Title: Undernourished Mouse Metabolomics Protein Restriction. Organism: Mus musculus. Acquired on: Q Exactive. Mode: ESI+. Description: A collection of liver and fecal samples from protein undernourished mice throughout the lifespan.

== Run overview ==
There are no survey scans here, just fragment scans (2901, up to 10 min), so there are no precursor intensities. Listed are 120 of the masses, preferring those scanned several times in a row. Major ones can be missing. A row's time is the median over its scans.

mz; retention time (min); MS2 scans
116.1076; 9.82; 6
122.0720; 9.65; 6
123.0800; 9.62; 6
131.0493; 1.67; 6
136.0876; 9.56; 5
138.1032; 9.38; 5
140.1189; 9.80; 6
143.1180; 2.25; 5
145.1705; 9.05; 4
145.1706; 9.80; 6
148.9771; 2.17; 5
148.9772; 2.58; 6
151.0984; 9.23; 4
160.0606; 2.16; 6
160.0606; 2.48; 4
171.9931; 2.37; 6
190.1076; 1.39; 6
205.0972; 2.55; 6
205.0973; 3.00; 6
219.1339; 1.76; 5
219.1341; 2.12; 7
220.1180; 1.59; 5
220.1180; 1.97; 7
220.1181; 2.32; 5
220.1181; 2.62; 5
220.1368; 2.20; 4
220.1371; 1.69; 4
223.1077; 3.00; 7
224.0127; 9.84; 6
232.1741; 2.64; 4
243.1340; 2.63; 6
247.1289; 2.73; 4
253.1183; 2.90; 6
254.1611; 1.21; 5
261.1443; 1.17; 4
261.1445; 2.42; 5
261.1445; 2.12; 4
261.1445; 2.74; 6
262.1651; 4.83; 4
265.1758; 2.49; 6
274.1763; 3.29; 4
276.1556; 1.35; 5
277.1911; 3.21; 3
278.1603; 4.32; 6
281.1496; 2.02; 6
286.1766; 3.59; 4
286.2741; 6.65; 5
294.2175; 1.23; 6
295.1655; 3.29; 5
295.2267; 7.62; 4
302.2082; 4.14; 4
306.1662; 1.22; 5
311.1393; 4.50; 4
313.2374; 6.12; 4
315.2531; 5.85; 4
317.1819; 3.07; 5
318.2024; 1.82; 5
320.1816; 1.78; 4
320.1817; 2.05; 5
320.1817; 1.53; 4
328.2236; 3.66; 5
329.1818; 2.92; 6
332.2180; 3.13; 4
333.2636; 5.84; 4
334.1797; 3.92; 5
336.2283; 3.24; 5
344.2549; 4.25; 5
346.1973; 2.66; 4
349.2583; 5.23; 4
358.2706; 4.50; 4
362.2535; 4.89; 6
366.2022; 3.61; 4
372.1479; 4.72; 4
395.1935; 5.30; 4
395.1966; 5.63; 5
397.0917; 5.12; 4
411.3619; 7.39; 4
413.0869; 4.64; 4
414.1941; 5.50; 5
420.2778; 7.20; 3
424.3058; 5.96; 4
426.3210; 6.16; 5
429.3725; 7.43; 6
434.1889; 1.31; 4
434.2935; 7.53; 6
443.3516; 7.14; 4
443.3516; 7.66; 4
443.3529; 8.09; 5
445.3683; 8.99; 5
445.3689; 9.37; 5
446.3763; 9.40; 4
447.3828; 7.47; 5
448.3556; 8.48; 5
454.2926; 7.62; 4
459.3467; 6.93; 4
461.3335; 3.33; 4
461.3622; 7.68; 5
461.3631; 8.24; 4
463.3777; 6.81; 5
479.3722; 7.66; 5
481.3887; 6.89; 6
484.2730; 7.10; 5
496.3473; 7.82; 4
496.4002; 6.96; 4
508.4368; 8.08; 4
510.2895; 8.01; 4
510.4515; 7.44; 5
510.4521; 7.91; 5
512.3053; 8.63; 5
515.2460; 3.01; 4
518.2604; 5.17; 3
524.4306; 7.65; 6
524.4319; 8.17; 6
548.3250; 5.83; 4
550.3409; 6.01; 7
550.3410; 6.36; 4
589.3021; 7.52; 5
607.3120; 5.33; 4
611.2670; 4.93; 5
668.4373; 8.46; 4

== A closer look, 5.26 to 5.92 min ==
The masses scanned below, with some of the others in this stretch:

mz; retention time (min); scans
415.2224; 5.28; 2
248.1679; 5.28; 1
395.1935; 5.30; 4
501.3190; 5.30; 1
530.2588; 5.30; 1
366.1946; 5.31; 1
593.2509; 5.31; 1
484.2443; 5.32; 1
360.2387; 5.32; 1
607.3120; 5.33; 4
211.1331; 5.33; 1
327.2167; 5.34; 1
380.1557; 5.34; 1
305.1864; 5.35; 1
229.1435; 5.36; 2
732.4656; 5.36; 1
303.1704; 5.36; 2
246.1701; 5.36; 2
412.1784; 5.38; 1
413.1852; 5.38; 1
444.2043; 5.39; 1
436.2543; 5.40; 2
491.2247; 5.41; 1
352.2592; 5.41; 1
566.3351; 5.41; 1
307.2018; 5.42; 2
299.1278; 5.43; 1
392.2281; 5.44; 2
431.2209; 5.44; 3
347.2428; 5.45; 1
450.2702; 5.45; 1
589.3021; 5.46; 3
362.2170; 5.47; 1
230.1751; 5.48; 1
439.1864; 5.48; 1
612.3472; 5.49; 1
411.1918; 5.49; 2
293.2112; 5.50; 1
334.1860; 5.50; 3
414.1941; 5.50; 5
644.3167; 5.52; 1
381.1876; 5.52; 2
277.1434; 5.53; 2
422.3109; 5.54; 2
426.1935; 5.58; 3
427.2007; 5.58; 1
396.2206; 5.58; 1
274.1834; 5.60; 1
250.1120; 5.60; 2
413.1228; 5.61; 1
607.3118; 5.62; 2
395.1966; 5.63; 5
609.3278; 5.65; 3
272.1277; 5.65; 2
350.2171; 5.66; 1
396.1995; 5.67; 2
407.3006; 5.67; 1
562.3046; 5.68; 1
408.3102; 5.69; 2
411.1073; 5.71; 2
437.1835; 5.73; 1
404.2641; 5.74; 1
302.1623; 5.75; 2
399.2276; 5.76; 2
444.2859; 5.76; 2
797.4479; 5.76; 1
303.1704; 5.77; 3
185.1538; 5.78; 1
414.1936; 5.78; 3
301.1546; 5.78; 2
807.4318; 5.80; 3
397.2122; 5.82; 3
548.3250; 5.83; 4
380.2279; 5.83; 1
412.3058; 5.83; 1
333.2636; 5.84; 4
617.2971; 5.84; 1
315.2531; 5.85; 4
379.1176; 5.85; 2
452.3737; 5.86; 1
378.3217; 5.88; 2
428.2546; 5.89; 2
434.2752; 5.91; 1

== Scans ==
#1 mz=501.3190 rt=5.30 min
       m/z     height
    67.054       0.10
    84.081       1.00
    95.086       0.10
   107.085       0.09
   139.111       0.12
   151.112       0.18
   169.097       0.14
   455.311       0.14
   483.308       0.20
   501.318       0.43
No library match. Ranked ion formulas (unconfirmed): C25H45N2O8+, score 0.52; C26H41N6O4+, score 0.09. Top candidate: [M+H]+ of C25H44N2O8. Under C25H45N2O8+: fragments: 483.308 C25H43N2O7+, 455.311 C24H43N2O6+, 169.097 C8H13N2O2+, 151.112 C10H15O+, 139.111 C9H15O+, 107.085 C8H11+, 95.086 C7H11+, 84.081 C5H10N+, 67.054 C5H7+. Neutral losses: H2O to 483.308, CH2O2 to 455.311.

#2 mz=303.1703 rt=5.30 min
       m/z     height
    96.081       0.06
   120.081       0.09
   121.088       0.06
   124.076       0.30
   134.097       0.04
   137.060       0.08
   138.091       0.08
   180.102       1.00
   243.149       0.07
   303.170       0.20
The ion is C17H23N2O3+. May be an in-source fragment.
Peak assignments: 303.170 C17H23N2O3+ (precursor) | 243.149 C15H19N2O+ | 180.102 C10H14NO2+ | 138.091 C8H12NO+ | 137.060 C8H9O2+ | 124.076 C7H10NO+ | 120.081 C8H10N+ | 96.081 C6H10N+

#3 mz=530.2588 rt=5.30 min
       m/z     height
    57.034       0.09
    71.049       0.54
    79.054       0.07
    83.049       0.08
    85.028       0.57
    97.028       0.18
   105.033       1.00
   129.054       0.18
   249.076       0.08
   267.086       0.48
C25H40NO11+; most likely C25H36O11 as [M+NH4]+. No structure assigned.
Peak assignments: 267.086 C13H15O6+ | 249.076 C13H13O5+ | 129.054 C6H9O3+ | 105.033 C7H5O+ | 97.028 C5H5O2+ | 85.028 C4H5O2+ | 83.049 C5H7O+ | 79.054 C6H7+ | 71.049 C4H7O+ | 57.034 C3H5O+

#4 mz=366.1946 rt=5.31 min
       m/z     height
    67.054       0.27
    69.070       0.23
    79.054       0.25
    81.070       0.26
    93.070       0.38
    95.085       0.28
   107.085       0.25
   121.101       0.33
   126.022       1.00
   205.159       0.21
Best ion formula, uncertain: C16H32NO6S+.
Peak assignments: 205.159 C14H21O+ | 126.022 C2H8NO3S+ | 121.101 C9H13+ | 107.085 C8H11+ | 95.085 C7H11+ | 93.070 C7H9+ | 81.070 C6H9+ | 79.054 C6H7+ | 69.070 C5H9+ | 67.054 C5H7+

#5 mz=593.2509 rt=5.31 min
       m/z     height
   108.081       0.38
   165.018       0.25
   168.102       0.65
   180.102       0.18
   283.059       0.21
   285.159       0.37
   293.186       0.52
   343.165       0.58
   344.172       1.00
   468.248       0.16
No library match. Formula: undetermined. By mass alone: 108.081 C7H10N+.

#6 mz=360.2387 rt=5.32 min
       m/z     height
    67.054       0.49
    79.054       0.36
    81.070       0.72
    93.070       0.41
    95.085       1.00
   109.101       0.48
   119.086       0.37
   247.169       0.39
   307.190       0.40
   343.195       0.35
C18H34NO6+; most likely C18H30O6 as [M+NH4]+. No structure assigned.
Peak assignments: 307.190 C18H27O4+ | 247.169 C16H23O2+ | 119.086 C9H11+ | 109.101 C8H13+ | 95.085 C7H11+ | 93.070 C7H9+ | 81.070 C6H9+ | 79.054 C6H7+ | 67.054 C5H7+

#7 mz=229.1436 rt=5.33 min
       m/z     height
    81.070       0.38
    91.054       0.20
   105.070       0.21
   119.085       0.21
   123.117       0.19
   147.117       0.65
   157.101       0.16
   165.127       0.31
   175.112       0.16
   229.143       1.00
C12H20O4, seen as [M+H]+: FA 12:2;O2. The places of the oxygens and of any double bond are not determined. (fatty acid).
Peak assignments: 229.143 C12H21O4+ (precursor) | 175.112 C12H15O+ | 165.127 C11H17O+ | 157.101 C12H13+ | 147.117 C11H15+ | 123.117 C9H15+ | 119.085 C9H11+ | 105.070 C8H9+ | 91.054 C7H7+ | 81.070 C6H9+

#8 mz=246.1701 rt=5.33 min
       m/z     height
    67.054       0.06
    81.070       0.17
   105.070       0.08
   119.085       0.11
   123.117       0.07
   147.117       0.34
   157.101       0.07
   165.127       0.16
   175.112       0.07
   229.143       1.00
Comes out with scan 7, and the two masses fit one molecule, C12H20O4, as [M+H]+ there and [M+NH4]+ here. The ion is then C12H24NO4+.
Peak assignments: 229.143 C12H21O4+ | 175.112 C12H15O+ | 165.127 C11H17O+ | 157.101 C12H13+ | 147.117 C11H15+ | 123.117 C9H15+ | 119.085 C9H11+ | 105.070 C8H9+ | 81.070 C6H9+ | 67.054 C5H7+

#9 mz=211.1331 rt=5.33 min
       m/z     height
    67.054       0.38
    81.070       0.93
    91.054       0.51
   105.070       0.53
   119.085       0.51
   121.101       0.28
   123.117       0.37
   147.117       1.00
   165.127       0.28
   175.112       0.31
Appears at about the same time as scan 7, and together they fit one molecule, C12H20O4, as [M+H]+ there and [M+H-H2O]+ here. Tentatively the lipid FA 12:2;O2 (C12H20O4, [M+H-H2O]+).
Peak assignments: 175.112 C12H15O+ | 165.127 C11H17O+ | 147.117 C11H15+ | 123.117 C9H15+ | 121.101 C9H13+ | 119.085 C9H11+ | 105.070 C8H9+ | 91.054 C7H7+ | 81.070 C6H9+ | 67.054 C5H7+

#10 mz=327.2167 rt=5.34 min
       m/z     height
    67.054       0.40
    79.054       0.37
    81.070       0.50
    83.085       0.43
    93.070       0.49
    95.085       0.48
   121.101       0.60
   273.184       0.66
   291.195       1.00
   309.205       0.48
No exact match. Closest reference: FA 18:2;O3 ([M+H-H2O]+ 311.2217), shifted by +15.9949 (+O). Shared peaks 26, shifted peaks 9. That gives C18H31O5+. Probably an extra oxygen (hydroxylated or oxidized form); the site is not known. The link is tentative.
Peak assignments: 309.205 C18H29O4+ | 291.195 C18H27O3+ | 273.184 C18H25O2+ | 121.101 C9H13+ | 95.085 C7H11+ | 93.070 C7H9+ | 83.085 C6H11+ | 81.070 C6H9+ | 79.054 C6H7+ | 67.054 C5H7+

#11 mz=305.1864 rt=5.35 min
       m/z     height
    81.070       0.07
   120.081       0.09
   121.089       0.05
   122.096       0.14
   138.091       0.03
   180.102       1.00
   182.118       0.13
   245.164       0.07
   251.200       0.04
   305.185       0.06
Best ion formula, uncertain: C17H25N2O3+. May be an in-source fragment.
Peak assignments: 305.185 C17H25N2O3+ (precursor) | 245.164 C15H21N2O+ | 182.118 C10H16NO2+ | 180.102 C10H14NO2+ | 122.096 C8H12N+ | 120.081 C8H10N+ | 81.070 C6H9+

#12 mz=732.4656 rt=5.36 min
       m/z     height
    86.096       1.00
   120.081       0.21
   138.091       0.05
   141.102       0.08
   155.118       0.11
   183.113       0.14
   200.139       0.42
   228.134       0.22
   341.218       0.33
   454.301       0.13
C37H62N7O8+; most likely C37H61N7O8 as [M+H]+. No structure assigned.
Peak assignments: 454.301 C22H40N5O5+ | 228.134 C10H18N3O3+ | 200.139 C9H18N3O2+ | 183.113 C9H15N2O2+ | 155.118 C8H15N2O+ | 141.102 C7H13N2O+ | 138.091 C8H12NO+ | 120.081 C8H10N+ | 86.096 C5H12N+

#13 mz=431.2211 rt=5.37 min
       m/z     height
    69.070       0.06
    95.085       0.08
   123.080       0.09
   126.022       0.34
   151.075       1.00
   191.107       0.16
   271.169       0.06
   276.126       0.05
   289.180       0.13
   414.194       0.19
C20H35N2O6S+; most likely C20H31NO6S as [M+NH4]+. No structure assigned.
Peak assignments: 414.194 C20H32NO6S+ | 289.180 C18H25O3+ | 276.126 C12H22NO4S+ | 271.169 C18H23O2+ | 191.107 C12H15O2+ | 151.075 C9H11O2+ | 126.022 C2H8NO3S+ | 123.080 C8H11O+ | 95.085 C7H11+ | 69.070 C5H9+
Possible structures for C20H31NO6S [M+NH4]+ (probability): 13% Cc1c(O)cc2c(c1C)OC(C)(CCCC(C)C(=O)NCCS(=O)(=O)O)CC2 (in silico) | 87% other

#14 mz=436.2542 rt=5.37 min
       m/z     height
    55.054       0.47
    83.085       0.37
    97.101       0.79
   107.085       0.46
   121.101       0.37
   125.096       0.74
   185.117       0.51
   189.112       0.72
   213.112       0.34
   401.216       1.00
C20H38NO9+; most likely C20H34O9 as [M+NH4]+. No structure assigned.
Peak assignments: 401.216 C20H33O8+ | 213.112 C11H17O4+ | 189.112 C9H17O4+ | 185.117 C10H17O3+ | 125.096 C8H13O+ | 121.101 C9H13+ | 107.085 C8H11+ | 97.101 C7H13+ | 83.085 C6H11+ | 55.054 C4H7+

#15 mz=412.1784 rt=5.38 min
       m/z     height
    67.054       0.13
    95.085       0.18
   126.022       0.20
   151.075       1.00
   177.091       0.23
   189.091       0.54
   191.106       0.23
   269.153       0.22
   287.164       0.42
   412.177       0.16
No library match. Ranked ion formulas (unconfirmed): C20H30NO6S+, score 0.70; C23H27ClN3O2+, score 0.15; C22H27N3O3P+, score 0.14. Under C20H30NO6S+: assigned ions: 287.164 C18H23O3+, 269.153 C18H21O2+, 191.106 C12H15O2+, 189.091 C12H13O2+, 177.091 C11H13O2+, 151.075 C9H11O2+, 126.022 C2H8NO3S+, 95.085 C7H11+, 67.054 C5H7+.

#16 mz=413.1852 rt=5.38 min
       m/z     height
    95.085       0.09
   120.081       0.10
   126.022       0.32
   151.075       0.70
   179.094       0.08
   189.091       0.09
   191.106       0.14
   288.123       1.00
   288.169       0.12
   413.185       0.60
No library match. Ranked ion formulas (unconfirmed): C18H29N4O5S+, score 0.13. By mass alone: 120.081 C8H10N+, 95.085 C7H11+.

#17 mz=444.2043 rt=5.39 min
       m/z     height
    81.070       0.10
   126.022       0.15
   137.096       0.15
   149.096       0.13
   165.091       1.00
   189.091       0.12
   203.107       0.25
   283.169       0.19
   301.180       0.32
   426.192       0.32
Best ion formula, uncertain: C21H34NO7S+. Another ion of the same compound would help confirm this.
Peak assignments: 426.192 C21H32NO6S+ | 301.180 C19H25O3+ | 283.169 C19H23O2+ | 203.107 C13H15O2+ | 189.091 C12H13O2+ | 165.091 C10H13O2+ | 149.096 C10H13O+ | 137.096 C9H13O+ | 126.022 C2H8NO3S+ | 81.070 C6H9+

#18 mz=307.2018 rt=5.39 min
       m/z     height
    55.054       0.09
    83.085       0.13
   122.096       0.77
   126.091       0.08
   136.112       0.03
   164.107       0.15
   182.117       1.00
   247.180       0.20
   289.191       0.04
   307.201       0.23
Best ion formula, uncertain: C17H27N2O3+.
Peak assignments: 307.201 C17H27N2O3+ (precursor) | 247.180 C15H23N2O+ | 182.117 C10H16NO2+ | 164.107 C10H14NO+ | 126.091 C7H12NO+ | 122.096 C8H12N+ | 83.085 C6H11+ | 55.054 C4H7+

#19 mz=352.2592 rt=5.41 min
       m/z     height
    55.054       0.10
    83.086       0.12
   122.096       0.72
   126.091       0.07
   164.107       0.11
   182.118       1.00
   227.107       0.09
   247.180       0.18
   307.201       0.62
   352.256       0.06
Best ion formula, uncertain: C19H34N3O3+.
Peak assignments: 352.256 C19H34N3O3+ (precursor) | 307.201 C17H27N2O3+ | 247.180 C15H23N2O+ | 182.118 C10H16NO2+ | 164.107 C10H14NO+ | 126.091 C7H12NO+ | 122.096 C8H12N+ | 83.086 C6H11+ | 55.054 C4H7+

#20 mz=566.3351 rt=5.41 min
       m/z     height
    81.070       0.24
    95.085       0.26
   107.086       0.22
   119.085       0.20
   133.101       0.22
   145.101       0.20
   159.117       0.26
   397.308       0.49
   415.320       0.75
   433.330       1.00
C27H52NO9S+; most likely C27H48O9S as [M+NH4]+. No structure assigned. Likely class: Steroids and steroid derivatives.
Peak assignments: 159.117 C12H15+ | 145.101 C11H13+ | 133.101 C10H13+ | 119.085 C9H11+ | 107.086 C8H11+ | 95.085 C7H11+ | 81.070 C6H9+
Possible structures for C27H48O9S [M+NH4]+ (probability): 47% 5beta-scymnol sulfate, CC(CCC(O)C(CO)COS(=O)(=O)O)C1CCC2C3C(O)CC4CC(O)CCC4(C)C3CC(O)C12C | 6% CC(CO)C(CCC(C)C1CCC2C3C(O)CC4CC(O)C(O)CC4(C)C3CC(O)C12C)OS(=O)(=O)O | 47% other

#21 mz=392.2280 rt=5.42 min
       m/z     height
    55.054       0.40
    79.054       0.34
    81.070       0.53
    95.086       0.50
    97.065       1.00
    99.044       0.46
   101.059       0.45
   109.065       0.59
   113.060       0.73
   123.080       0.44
C18H34NO8+; most likely C18H30O8 as [M+NH4]+. No structure assigned.
Peak assignments: 123.080 C8H11O+ | 113.060 C6H9O2+ | 109.065 C7H9O+ | 101.059 C5H9O2+ | 99.044 C5H7O2+ | 97.065 C6H9O+ | 95.086 C7H11+ | 81.070 C6H9+ | 79.054 C6H7+ | 55.054 C4H7+
Possible structures for C18H30O8 [M+NH4]+ (probability): 7% CC(OCC1CO1)C(OCC1CO1)C(OCC1CO1)C(C)OCC1CO1 | 4% C(OCC(COCC1CO1)C(COCC1CO1)COCC1CO1)C1CO1 | 89% other

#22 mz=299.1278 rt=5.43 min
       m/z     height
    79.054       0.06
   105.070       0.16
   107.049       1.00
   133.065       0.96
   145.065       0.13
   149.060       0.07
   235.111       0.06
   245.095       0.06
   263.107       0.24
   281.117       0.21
Neutral formula C18H18O4 ([M+H]+); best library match Enterolactone, SMILES O=C1OCC(Cc2cccc(O)c2)C1Cc1cccc(O)c1.
Peak assignments: 281.117 C18H17O3+ | 263.107 C18H15O2+ | 245.095 C18H13O+ | 235.111 C17H15O+ | 149.060 C9H9O2+ | 145.065 C10H9O+ | 133.065 C9H9O+ | 107.049 C7H7O+ (*Cc1cccc(O)c1) | 105.070 C8H9+ | 79.054 C6H7+

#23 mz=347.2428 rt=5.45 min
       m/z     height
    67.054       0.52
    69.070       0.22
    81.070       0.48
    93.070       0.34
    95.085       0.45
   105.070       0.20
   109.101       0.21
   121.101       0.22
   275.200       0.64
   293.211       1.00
C18H35O6+; most likely C18H34O6 as [M+H]+. No structure assigned.
Peak assignments: 293.211 C18H29O3+ | 275.200 C18H27O2+ | 121.101 C9H13+ | 109.101 C8H13+ | 105.070 C8H9+ | 95.085 C7H11+ | 93.070 C7H9+ | 81.070 C6H9+ | 69.070 C5H9+ | 67.054 C5H7+

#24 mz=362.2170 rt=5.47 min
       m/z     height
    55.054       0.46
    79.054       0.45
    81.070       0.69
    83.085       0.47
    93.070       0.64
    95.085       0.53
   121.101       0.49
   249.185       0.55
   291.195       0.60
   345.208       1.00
Best ion formula, uncertain: C17H32NO7+. The call may need more than this one scan.
Peak assignments: 249.185 C16H25O2+ | 121.101 C9H13+ | 95.085 C7H11+ | 93.070 C7H9+ | 83.085 C6H11+ | 81.070 C6H9+ | 79.054 C6H7+ | 55.054 C4H7+

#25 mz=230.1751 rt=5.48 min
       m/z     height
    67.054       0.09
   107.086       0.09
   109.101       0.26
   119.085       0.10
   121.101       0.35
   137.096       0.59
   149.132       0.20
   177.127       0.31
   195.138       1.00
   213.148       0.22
C12H24NO3+; most likely C12H20O3 as [M+NH4]+. No structure assigned. Likely class: Lactones.
Peak assignments: 213.148 C12H21O3+ | 195.138 C12H19O2+ | 177.127 C12H17O+ | 149.132 C11H17+ | 137.096 C9H13O+ | 121.101 C9H13+ | 119.085 C9H11+ | 109.101 C8H13+ | 107.086 C8H11+ | 67.054 C5H7+

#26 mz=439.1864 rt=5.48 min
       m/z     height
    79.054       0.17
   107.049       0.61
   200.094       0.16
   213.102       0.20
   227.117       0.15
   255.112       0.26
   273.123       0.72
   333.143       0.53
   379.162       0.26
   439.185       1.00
Best ion formula, uncertain: C24H27N2O6+.
Peak assignments: 439.185 C24H27N2O6+ (precursor) | 333.143 C17H21N2O5+ | 273.123 C15H17N2O3+ | 255.112 C15H15N2O2+ | 227.117 C14H15N2O+ | 213.102 C13H13N2O+ | 200.094 C12H12N2O+• | 107.049 C7H7O+ | 79.054 C6H7+

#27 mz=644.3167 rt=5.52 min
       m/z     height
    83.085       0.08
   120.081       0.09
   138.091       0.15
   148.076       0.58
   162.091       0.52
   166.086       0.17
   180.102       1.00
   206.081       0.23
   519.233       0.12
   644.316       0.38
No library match. Ranked ion formulas (unconfirmed): C33H46N3O10+, score 0.12. By mass alone: 138.091 C8H12NO+, 120.081 C8H10N+, 83.085 C6H11+.

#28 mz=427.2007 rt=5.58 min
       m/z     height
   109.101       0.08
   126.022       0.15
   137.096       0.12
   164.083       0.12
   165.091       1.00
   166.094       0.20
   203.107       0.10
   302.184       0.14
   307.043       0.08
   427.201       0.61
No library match. Formula: undetermined. By mass alone: 137.096 C9H13O+, 109.101 C8H13+.

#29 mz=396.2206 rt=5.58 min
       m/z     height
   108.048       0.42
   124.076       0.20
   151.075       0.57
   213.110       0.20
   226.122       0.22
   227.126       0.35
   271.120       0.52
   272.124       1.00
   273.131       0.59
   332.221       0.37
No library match. Formula: undetermined. By mass alone: 124.076 C7H10NO+.

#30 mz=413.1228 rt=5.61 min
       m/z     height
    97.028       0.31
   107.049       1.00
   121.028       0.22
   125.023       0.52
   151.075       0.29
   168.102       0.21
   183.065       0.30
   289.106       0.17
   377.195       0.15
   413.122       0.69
C22H21O8+; most likely C22H20O8 as [M+H]+. No structure assigned.
Peak assignments: 413.122 C22H21O8+ (precursor) | 289.106 C16H17O5+ | 183.065 C9H11O4+ | 151.075 C9H11O2+ | 125.023 C6H5O3+ | 121.028 C7H5O2+ | 107.049 C7H7O+ | 97.028 C5H5O2+

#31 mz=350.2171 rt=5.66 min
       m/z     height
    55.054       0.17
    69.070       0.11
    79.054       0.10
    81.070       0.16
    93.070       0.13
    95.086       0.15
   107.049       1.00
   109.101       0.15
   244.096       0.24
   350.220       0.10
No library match. Ranked ion formulas (unconfirmed): C16H32NO7+, score 0.61. Top candidate: [M+NH4]+ of C16H28O7. Under C16H32NO7+: assigned ions: 109.101 C8H13+, 107.049 C7H7O+, 95.086 C7H11+, 93.070 C7H9+, 81.070 C6H9+, 79.054 C6H7+, 69.070 C5H9+, 55.054 C4H7+.

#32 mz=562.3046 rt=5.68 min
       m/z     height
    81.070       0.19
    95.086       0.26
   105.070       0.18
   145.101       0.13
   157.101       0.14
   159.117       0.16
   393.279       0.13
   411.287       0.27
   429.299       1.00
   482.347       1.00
Best ion formula, uncertain: C27H48NO9S+.
Peak assignments: 482.347 C27H48NO6+ | 159.117 C12H15+ | 157.101 C12H13+ | 145.101 C11H13+ | 105.070 C8H9+ | 95.086 C7H11+ | 81.070 C6H9+

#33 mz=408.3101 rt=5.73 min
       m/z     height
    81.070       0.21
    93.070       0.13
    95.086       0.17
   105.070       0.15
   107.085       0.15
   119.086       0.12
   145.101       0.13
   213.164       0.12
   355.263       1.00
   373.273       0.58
[M+NH4]+ of C24H38O4; a weak lead is 7alpha-hydroxy-3-oxo-5beta-cholan-24-oate, CC(CCC(=O)O)C1CCC2C3C(O)CC4CC(=O)CCC4(C)C3CCC12C or something close to it. Likely class: Steroids and steroid derivatives.
Peak assignments: 373.273 C24H37O3+ | 355.263 C24H35O2+ | 213.164 C16H21+ | 145.101 C11H13+ | 119.086 C9H11+ | 107.085 C8H11+ | 105.070 C8H9+ | 95.086 C7H11+ | 93.070 C7H9+ | 81.070 C6H9+

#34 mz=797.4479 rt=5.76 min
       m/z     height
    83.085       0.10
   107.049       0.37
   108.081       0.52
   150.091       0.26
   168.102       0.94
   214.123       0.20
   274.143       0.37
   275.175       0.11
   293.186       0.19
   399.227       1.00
The ion at 399.227 would be the monomer if this is a proton-bound dimer. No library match. Formula: undetermined. By mass alone: 150.091 C9H12NO+, 108.081 C7H10N+, 107.049 C7H7O+, 83.085 C6H11+.

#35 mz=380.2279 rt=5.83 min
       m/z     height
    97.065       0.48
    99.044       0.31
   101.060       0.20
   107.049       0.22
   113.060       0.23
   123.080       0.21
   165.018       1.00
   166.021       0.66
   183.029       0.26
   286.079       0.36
Best ion formula, uncertain: C17H34NO8+.
Peak assignments: 183.029 C8H7O5+ | 165.018 C8H5O4+ | 123.080 C8H11O+ | 113.060 C6H9O2+ | 107.049 C7H7O+ | 101.060 C5H9O2+ | 99.044 C5H7O2+ | 97.065 C6H9O+

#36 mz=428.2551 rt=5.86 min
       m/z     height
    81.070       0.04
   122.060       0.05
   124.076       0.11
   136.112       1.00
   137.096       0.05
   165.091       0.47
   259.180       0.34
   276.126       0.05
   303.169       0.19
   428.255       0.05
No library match. Ranked ion formulas (unconfirmed): C24H34N3O4+, score 0.52. Top candidate: [M+H]+ of C24H33N3O4. Under C24H34N3O4+: fragment formulas: 303.169 C17H23N2O3+, 259.180 C16H23N2O+, 165.091 C10H13O2+, 137.096 C9H13O+, 136.112 C9H14N+, 124.076 C7H10NO+, 122.060 C7H8NO+.

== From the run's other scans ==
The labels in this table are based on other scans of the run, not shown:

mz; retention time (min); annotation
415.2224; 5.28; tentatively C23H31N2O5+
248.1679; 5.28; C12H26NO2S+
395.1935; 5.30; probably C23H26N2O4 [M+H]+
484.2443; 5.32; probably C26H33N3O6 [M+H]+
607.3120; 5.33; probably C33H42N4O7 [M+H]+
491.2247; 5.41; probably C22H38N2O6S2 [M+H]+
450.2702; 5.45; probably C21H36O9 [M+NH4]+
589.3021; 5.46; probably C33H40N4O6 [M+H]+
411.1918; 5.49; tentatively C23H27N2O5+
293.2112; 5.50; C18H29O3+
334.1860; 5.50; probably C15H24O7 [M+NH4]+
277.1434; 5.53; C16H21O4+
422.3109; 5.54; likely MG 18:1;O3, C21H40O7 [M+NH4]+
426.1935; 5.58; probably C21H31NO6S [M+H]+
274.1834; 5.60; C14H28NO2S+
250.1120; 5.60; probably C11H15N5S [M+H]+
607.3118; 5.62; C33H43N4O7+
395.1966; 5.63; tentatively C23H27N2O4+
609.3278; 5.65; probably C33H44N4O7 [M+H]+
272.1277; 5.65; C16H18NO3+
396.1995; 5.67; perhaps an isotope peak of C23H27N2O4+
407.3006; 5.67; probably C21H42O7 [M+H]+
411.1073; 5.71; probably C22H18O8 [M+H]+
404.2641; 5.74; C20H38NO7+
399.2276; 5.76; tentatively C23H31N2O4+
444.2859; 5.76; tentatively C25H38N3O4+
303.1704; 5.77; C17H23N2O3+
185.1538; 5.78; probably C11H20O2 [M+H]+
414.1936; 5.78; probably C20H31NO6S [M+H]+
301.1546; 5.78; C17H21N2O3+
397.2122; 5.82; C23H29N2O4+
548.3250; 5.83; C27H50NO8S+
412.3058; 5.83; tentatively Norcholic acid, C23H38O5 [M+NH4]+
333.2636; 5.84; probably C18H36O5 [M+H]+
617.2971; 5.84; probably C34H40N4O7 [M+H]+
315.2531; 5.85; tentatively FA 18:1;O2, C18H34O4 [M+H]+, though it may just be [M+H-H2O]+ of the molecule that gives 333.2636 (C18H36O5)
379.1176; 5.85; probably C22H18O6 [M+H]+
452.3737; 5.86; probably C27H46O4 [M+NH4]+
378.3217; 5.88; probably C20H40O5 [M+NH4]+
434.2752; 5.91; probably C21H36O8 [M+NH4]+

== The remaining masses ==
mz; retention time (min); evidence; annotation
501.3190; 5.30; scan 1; unknown
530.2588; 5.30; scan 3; probably C25H36O11 [M+NH4]+
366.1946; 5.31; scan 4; tentatively C16H32NO6S+
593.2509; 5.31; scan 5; unknown
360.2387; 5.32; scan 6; probably C18H30O6 [M+NH4]+
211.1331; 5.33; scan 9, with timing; probably [M+H-H2O]+ of the molecule that gives 229.1435 (putatively FA 12:2;O2)
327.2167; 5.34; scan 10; C18H31O5+
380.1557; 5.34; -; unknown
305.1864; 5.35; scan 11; tentatively C17H25N2O3+
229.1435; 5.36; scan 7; putatively FA 12:2;O2, C12H20O4 [M+H]+
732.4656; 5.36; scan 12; probably C37H61N7O8 [M+H]+
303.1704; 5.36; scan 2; C17H23N2O3+
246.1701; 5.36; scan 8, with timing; probably [M+NH4]+ of the molecule that gives 229.1435 (putatively FA 12:2;O2)
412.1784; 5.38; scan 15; unknown
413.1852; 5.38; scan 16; unknown
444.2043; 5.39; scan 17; tentatively C21H34NO7S+
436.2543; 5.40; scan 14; probably C20H34O9 [M+NH4]+
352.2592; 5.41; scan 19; tentatively C19H34N3O3+
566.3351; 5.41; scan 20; probably C27H48O9S [M+NH4]+
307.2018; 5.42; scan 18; tentatively C17H27N2O3+
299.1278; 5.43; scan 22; putatively Enterolactone, C18H18O4 [M+H]+
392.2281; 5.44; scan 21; probably C18H30O8 [M+NH4]+
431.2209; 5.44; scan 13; probably C20H31NO6S [M+NH4]+
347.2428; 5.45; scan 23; probably C18H34O6 [M+H]+
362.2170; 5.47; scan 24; tentatively C17H32NO7+
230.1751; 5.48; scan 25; probably C12H20O3 [M+NH4]+
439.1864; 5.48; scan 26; tentatively C24H27N2O6+
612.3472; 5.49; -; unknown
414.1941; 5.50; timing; probably [M+H]+ of the molecule that gives 431.2209 (C20H31NO6S)
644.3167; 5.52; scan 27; unknown
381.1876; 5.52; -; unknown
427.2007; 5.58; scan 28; unknown
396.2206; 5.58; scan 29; unknown
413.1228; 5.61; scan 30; probably C22H20O8 [M+H]+
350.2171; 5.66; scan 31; unknown
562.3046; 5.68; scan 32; tentatively C27H48NO9S+
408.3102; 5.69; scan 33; tentatively 7alpha-hydroxy-3-oxo-5beta-cholan-24-oate or an isomer, C24H38O4 [M+NH4]+
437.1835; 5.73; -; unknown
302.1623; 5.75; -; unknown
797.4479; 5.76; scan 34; unknown
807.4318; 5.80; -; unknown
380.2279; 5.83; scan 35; tentatively C17H34NO8+
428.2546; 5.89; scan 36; unknown

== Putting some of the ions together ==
- At 5.36 min, 3 masses probably come from one molecule, putatively FA 12:2;O2 (C12H20O4): 229.1435 [M+H]+, 246.1701 [M+NH4]+ and 211.1331 [M+H-H2O]+.
- At 5.44 min, 2 masses probably come from one molecule, C20H31NO6S: 431.2209 [M+NH4]+ and 414.1941 [M+H]+.